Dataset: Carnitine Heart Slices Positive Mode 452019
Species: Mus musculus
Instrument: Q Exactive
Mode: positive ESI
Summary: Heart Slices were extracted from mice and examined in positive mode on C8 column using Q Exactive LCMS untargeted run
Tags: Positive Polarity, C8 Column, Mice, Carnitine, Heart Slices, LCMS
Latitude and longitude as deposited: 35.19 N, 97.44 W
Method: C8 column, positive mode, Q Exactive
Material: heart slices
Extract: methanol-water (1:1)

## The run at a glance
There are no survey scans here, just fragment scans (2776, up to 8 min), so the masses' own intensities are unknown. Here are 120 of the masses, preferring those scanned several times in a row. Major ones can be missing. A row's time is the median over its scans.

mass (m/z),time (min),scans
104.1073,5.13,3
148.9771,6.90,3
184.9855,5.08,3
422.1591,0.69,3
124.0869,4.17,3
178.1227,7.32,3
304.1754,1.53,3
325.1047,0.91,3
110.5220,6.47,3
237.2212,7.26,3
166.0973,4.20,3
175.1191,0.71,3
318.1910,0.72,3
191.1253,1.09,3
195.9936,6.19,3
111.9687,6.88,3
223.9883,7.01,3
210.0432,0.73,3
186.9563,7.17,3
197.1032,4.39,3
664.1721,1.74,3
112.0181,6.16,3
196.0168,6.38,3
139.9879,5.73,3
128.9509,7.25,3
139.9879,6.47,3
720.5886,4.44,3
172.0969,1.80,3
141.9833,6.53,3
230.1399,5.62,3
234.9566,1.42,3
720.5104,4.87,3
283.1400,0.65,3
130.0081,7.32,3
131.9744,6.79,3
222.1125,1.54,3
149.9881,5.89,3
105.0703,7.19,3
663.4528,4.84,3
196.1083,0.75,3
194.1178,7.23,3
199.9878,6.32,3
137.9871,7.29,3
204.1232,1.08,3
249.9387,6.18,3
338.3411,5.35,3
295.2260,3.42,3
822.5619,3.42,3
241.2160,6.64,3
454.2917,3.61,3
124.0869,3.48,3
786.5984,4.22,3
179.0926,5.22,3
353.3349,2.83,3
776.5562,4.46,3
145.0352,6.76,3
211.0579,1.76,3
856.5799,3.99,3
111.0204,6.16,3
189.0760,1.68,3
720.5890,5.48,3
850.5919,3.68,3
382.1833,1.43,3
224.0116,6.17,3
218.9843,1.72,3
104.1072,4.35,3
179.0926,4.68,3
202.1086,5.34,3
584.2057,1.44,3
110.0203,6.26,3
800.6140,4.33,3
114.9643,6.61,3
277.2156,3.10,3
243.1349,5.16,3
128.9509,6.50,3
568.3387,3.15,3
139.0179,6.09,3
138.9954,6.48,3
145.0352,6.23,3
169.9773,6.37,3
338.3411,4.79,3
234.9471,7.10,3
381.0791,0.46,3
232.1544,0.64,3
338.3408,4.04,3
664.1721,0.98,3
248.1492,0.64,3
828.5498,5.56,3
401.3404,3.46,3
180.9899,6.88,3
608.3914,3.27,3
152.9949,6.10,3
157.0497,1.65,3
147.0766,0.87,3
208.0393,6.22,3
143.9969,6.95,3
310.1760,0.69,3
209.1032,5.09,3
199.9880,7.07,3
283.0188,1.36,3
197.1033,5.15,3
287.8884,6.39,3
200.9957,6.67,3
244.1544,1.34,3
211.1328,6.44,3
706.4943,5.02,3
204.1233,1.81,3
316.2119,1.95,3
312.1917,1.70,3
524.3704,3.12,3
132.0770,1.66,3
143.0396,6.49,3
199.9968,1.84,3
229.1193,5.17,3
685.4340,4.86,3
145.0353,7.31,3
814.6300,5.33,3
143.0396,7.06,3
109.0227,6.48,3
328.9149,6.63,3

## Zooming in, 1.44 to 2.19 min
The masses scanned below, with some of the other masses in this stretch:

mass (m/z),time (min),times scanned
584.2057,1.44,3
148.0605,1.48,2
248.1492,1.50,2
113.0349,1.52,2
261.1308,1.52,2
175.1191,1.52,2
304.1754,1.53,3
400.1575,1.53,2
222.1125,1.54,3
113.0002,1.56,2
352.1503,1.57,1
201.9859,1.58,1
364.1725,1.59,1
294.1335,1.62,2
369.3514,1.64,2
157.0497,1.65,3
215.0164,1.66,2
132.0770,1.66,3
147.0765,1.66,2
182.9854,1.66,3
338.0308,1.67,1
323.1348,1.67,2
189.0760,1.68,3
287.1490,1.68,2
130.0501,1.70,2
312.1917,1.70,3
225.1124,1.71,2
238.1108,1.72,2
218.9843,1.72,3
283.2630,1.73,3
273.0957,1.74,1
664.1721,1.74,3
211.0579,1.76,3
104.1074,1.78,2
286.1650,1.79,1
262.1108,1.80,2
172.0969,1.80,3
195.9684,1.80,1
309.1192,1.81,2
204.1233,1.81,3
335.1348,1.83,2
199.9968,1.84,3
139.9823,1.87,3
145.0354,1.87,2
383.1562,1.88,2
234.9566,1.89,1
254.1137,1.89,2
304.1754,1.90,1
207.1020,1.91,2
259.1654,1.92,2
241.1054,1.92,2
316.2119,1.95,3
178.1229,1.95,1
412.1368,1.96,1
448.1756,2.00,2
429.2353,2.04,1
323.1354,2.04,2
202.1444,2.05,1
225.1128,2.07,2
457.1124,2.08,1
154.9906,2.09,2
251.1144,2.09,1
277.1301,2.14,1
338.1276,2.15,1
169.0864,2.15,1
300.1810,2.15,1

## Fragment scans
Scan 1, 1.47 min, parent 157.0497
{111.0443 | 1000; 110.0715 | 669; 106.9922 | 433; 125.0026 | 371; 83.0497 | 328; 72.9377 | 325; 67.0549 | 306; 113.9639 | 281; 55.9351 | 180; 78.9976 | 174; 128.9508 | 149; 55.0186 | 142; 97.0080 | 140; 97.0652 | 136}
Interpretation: Mass differences fit CH2O2 to 111.0443, C2H2O3 to 83.0497. C7H9O4+; most likely C7H8O4 as [M+H]+. No structure assigned. Some main peaks are unassigned, so the spectrum may be mixed.

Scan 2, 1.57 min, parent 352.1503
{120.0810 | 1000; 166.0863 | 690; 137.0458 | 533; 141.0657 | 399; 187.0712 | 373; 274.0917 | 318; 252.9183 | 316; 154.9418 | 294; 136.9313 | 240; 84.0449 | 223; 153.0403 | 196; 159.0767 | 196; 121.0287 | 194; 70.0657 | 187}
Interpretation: Fragments: 166.0863 C9H12NO2+, 141.0657 C6H9N2O2+, 137.0458 C4H9O5+, 120.0810 C8H10N+. C16H22N3O6+; most likely C16H21N3O6 as [M+H]+. No structure assigned. Estimated probability 0.98.
Possible structures for C16H21N3O6 [M+H]+ (probability):
Ala-Asp-Phe, CC(N)C(=O)NC(CC(=O)O)C(=O)NC(Cc1ccccc1)C(=O)O 0.40
Glu-Gly-Phe, NC(CCC(=O)O)C(=O)NCC(=O)NC(Cc1ccccc1)C(=O)O 0.04
none of these 0.56

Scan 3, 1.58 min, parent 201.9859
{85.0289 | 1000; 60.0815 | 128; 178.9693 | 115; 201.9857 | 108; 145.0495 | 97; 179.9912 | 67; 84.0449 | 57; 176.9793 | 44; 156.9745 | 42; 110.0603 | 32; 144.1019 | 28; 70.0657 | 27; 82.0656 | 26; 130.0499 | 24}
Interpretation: No annotation.

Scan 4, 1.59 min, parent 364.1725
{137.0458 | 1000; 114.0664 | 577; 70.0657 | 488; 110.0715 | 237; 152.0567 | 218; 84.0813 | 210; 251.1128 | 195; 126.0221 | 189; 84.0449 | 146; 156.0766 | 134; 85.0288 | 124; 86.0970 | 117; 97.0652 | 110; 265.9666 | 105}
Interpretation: Fragments with one fitting formula: 114.0664 C4H8N3O+, 110.0715 C5H8N3+, 84.0813 C5H10N+, 84.0449 C4H6NO+, 70.0657 C4H8N+. Commonly read as 110.0715 (histidine immonium), 84.0813 (lysine or pipecolate immonium), 70.0657 (proline immonium), though other structures fit.

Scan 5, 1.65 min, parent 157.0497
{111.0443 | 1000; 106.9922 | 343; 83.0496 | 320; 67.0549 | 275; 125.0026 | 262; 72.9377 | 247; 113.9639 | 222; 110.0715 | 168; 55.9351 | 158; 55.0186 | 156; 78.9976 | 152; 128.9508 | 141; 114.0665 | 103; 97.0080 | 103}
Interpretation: Mass differences fit CH2O2 to 111.0443, C2H2O3 to 83.0496. C7H9O4+; most likely C7H8O4 as [M+H]+. No structure assigned. Some main peaks are unassigned, so the spectrum may be mixed.

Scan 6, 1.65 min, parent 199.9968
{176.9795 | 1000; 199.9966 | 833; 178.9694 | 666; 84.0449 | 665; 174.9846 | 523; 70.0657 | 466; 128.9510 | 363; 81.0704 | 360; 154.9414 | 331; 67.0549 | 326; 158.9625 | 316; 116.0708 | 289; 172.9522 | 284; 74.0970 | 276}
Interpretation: Reads as iron adduct ion (FeC2H9N4O2Na+). A better scan would help confirm this. Estimated probability 0.91.

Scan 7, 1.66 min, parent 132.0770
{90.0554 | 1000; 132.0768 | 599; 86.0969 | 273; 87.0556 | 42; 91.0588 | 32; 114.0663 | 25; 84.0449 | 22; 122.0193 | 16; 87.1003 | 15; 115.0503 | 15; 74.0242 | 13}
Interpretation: Likely Creatine, CN(CC(=O)O)C(=N)N (C4H9N3O2, [M+H]+). Estimated probability 0.89. Class: Carboxylic acids and derivatives.
Possible structures for C4H9N3O2 [M+H]+ (probability):
Creatine, CN(CC(=O)O)C(=N)N 0.89
none of these 0.11

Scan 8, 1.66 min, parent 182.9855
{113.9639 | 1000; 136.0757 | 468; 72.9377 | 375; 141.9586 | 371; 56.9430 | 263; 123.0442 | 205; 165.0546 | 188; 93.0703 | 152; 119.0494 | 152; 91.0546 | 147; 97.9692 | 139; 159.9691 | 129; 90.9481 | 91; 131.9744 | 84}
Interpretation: Reads as inorganic or metal-containing ion. Estimated probability 0.80.

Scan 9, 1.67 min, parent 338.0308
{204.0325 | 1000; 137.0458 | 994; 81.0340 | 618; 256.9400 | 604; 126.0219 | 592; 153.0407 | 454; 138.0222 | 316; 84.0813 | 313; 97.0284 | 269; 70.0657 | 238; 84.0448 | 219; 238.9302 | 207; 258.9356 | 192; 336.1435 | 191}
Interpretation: Ion formula probably C7H17NO10PS+. Estimated probability 0.68.
Possible structures for C7H16NO10PS [M+H]+ (probability):
O=C(CNCCS(=O)(=O)O)C(O)C(O)COP(=O)(O)O (in silico) 0.15
none of these 0.85

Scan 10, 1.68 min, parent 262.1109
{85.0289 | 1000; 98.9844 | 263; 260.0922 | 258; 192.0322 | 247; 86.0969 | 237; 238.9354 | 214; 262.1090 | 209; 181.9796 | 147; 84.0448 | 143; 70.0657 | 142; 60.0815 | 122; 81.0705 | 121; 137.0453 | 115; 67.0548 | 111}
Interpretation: Ion formula probably C11H20NO4S+. The call may need more than this one scan. Estimated probability 0.64.

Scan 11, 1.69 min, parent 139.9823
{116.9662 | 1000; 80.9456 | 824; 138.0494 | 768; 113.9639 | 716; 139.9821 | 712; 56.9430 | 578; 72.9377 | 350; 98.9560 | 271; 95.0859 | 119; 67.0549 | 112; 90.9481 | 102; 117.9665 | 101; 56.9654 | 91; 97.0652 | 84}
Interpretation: Reads as inorganic or metal-containing ion. Estimated probability 0.80.

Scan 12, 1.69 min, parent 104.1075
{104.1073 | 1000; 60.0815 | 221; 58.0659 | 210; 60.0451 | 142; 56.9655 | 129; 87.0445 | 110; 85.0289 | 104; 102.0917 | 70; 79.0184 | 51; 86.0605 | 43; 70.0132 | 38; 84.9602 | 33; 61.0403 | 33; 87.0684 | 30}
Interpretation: Mass differences fit C2H6O to 58.0659. Ion formula probably C5H14NO+.

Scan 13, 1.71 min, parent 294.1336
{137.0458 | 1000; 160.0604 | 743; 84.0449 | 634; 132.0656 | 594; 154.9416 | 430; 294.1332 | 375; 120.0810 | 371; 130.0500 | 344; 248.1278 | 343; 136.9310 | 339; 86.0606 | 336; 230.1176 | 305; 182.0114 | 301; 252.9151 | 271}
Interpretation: Mass differences fit CH2O2 + H2O to 230.1176. Fragment formulas: 160.0604 C6H10NO4+, 137.0458 C4H9O5+, 132.0656 C5H10NO3+, 130.0500 C5H8NO3+, 120.0810 C8H10N+, 84.0449 C4H6NO+. Ion formula probably C15H20NO5+. Estimated probability 0.82.

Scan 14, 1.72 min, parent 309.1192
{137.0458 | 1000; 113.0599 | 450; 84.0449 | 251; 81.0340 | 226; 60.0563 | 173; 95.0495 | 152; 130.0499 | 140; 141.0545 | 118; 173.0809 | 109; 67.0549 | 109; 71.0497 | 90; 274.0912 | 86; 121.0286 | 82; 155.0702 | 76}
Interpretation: Fragments with one fitting formula: 130.0499 C5H8NO3+, 95.0495 C6H7O+, 84.0449 C4H6NO+, 81.0340 C5H5O+, 67.0549 C5H7+. Commonly read as 84.0449 (glutamate or glutamine fragment), though other structures fit. Ranked ion formulas (unconfirmed): C13H17N4O5+ 0.28.

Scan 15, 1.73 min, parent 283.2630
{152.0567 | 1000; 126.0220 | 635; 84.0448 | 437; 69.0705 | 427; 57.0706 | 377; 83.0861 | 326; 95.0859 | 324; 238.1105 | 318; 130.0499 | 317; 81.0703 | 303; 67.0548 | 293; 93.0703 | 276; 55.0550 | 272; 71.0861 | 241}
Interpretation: Fragments with one fitting formula: 95.0859 C7H11+, 83.0861 C6H11+, 81.0703 C6H9+, 69.0705 C5H9+, 57.0706 C4H9+.

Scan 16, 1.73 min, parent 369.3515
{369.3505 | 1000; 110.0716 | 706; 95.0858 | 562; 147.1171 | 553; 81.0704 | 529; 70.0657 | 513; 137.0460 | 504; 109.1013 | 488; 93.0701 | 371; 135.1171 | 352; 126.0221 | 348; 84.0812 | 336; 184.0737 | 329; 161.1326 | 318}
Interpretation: Fragments with one fitting formula: 147.1171 C11H15+, 110.0716 C5H8N3+, 95.0858 C7H11+, 81.0704 C6H9+, 70.0657 C4H8N+. Commonly read as 110.0716 (histidine immonium), 70.0657 (proline immonium), though other structures fit.

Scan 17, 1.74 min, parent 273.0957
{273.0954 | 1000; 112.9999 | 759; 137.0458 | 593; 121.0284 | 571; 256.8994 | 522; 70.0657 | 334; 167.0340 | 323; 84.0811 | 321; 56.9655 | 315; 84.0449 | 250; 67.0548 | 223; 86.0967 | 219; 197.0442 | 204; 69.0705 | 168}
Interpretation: Ion formula probably C11H14N4NaO3+. Another ion of the same compound would help confirm this. Estimated probability 0.56.

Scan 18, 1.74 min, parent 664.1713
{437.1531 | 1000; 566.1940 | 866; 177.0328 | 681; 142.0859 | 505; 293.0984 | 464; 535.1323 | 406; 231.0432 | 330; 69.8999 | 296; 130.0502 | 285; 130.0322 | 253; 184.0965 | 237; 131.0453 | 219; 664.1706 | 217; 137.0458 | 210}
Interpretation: Mass differences fit C5H7NO3 to 535.1323. Fragments with one fitting formula: 130.0502 C5H8NO3+.

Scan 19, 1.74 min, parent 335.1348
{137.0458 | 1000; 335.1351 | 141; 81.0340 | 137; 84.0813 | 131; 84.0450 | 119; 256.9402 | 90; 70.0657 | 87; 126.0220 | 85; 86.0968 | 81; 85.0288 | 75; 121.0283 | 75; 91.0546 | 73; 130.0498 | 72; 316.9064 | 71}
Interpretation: Fragments with one fitting formula: 86.0968 C5H12N+, 84.0813 C5H10N+, 84.0450 C4H6NO+, 81.0340 C5H5O+, 70.0657 C4H8N+. Ranked ion formulas (unconfirmed): C15H19N4O5+ 0.58. Top candidate: [M+H]+ of C15H18N4O5.

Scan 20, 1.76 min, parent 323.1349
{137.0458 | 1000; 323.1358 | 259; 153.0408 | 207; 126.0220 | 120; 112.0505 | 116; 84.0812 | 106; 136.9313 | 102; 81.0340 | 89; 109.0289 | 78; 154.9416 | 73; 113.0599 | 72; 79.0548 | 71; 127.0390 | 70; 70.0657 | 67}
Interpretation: Fragments with one fitting formula: 113.0599 C6H9O2+, 112.0505 C4H6N3O+, 109.0289 C6H5O2+, 84.0812 C5H10N+, 81.0340 C5H5O+. Ranked ion formulas (unconfirmed): C14H19N4O5+ 0.19.

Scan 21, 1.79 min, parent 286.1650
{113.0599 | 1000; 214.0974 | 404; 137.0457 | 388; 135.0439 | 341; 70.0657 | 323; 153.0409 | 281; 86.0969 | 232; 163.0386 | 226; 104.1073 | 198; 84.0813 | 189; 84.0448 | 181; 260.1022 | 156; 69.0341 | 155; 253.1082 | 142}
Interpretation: Ion formula probably C14H24NO5+. Another ion of the same compound would help confirm this. Estimated probability 0.88.

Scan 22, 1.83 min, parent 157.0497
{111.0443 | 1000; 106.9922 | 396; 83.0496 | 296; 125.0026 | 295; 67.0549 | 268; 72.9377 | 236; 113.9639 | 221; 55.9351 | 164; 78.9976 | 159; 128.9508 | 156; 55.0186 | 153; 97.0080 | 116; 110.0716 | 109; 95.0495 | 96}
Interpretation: Mass differences fit CH2O2 to 111.0443, C2H2O3 to 83.0496. C7H9O4+; most likely C7H8O4 as [M+H]+. No structure assigned. Some main peaks are unassigned, so the spectrum may be mixed.

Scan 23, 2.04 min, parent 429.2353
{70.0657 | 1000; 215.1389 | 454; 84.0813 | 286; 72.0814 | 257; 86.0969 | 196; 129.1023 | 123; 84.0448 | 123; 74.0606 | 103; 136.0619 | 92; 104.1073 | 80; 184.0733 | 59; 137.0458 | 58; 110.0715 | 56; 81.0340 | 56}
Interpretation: Peaks explained: 215.1389 C10H19N2O3+, 84.0813 C5H10N+, 70.0657 C4H8N+. C19H33N4O7+; most likely C19H32N4O7 as [M+H]+. No structure assigned. Estimated probability 0.94.

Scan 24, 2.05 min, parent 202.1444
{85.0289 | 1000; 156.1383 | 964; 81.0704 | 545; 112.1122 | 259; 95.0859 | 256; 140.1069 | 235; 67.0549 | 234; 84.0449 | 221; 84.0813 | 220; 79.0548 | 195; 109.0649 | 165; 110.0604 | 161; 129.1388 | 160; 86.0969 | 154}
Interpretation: Fragments with one fitting formula: 112.1122 C7H14N+, 95.0859 C7H11+, 85.0289 C4H5O2+, 81.0704 C6H9+, 67.0549 C5H7+. Ranked ion formulas (unconfirmed): C10H20NO3+ 0.70. Top candidate: [M+H]+ of C10H19NO3.

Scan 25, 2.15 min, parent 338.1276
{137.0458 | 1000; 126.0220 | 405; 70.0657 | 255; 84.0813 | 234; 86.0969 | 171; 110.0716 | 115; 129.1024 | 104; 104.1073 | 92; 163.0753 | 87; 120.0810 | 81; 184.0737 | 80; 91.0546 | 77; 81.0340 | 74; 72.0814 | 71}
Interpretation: Fragments with one fitting formula: 110.0716 C5H8N3+, 104.1073 C5H14NO+, 86.0969 C5H12N+, 84.0813 C5H10N+, 70.0657 C4H8N+. Commonly read as 84.0813 (lysine or pipecolate immonium), 70.0657 (proline immonium), though other structures fit. Ranked ion formulas (unconfirmed): C14H20N5O3S+ 0.15.

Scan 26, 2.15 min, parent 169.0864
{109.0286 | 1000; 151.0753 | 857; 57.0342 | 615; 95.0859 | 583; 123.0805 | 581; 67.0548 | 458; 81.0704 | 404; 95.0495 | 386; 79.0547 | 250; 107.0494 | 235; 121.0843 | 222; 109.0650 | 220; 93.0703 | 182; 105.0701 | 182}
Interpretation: Ion formula C9H13O3+; adduct and structure open. Estimated probability 0.92.

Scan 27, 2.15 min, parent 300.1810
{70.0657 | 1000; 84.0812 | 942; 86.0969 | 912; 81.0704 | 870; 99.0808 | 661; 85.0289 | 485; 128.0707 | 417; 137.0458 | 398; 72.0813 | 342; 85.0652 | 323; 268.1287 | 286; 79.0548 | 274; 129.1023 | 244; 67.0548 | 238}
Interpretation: Level 3: CAR 8:2;O | C15H25NO5 | [M+H]+.

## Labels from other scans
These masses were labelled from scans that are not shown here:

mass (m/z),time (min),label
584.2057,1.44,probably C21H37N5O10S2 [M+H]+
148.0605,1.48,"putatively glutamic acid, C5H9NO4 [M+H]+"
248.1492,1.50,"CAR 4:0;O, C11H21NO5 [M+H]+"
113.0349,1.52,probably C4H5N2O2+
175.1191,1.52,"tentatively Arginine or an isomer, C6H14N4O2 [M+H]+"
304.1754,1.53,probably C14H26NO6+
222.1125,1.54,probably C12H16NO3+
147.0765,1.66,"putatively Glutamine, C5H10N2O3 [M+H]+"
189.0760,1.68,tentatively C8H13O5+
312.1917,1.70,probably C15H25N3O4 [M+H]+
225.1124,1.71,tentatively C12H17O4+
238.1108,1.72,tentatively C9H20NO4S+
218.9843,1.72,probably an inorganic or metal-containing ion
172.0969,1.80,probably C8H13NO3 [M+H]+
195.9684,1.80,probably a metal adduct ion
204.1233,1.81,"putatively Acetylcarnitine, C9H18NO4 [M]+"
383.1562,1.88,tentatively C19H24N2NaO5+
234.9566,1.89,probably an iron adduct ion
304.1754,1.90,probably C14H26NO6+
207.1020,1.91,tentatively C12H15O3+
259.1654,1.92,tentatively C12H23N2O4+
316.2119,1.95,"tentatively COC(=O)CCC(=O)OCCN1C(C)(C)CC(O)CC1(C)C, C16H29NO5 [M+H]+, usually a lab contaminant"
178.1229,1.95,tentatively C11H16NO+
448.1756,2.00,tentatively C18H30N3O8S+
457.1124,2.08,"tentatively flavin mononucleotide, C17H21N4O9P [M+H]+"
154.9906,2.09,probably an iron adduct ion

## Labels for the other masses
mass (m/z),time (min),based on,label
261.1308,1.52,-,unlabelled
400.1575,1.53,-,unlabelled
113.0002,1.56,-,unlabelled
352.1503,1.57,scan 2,probably C16H21N3O6 [M+H]+
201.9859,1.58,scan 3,unlabelled
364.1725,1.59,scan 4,unlabelled
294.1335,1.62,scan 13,tentatively C15H20NO5+
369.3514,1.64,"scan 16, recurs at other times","unlabelled (perhaps background, or a peak's tail)"
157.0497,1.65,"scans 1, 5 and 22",probably C7H8O4 [M+H]+ (the spectrum may be mixed)
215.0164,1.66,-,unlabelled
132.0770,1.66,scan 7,"likely Creatine, C4H9N3O2 [M+H]+"
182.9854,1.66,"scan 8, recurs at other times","probably an inorganic or metal-containing ion (perhaps background, or a peak's tail)"
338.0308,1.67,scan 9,tentatively C7H17NO10PS+
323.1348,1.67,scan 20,unlabelled
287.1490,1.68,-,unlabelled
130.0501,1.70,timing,probably [M+H-NH3]+ of the molecule that gives 147.0765 (putatively Glutamine)
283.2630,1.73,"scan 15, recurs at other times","unlabelled (perhaps background, or a peak's tail)"
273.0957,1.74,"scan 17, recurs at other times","tentatively C11H14N4NaO3+ (perhaps background, or a peak's tail)"
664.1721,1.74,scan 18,unlabelled
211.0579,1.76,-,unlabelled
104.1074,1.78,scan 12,tentatively C5H14NO+
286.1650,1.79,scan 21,tentatively C14H24NO5+
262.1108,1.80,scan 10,tentatively C11H20NO4S+
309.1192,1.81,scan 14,unlabelled
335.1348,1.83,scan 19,unlabelled
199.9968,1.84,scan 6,probably an iron adduct ion
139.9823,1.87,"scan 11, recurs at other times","probably an inorganic or metal-containing ion (perhaps background, or a peak's tail)"
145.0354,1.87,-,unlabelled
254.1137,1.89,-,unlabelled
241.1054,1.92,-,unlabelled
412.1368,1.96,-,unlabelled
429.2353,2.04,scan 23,probably C19H32N4O7 [M+H]+
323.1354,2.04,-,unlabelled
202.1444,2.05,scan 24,unlabelled
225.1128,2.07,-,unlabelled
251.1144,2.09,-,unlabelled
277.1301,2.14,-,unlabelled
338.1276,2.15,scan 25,unlabelled
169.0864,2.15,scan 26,C9H13O3+
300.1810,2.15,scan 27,"CAR 8:2;O, C15H25NO5 [M+H]+"

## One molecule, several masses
- At 1.66 min, 2 masses probably come from one molecule, putatively Glutamine (C5H10N2O3): 147.0765 [M+H]+ and 130.0501 [M+H-NH3]+.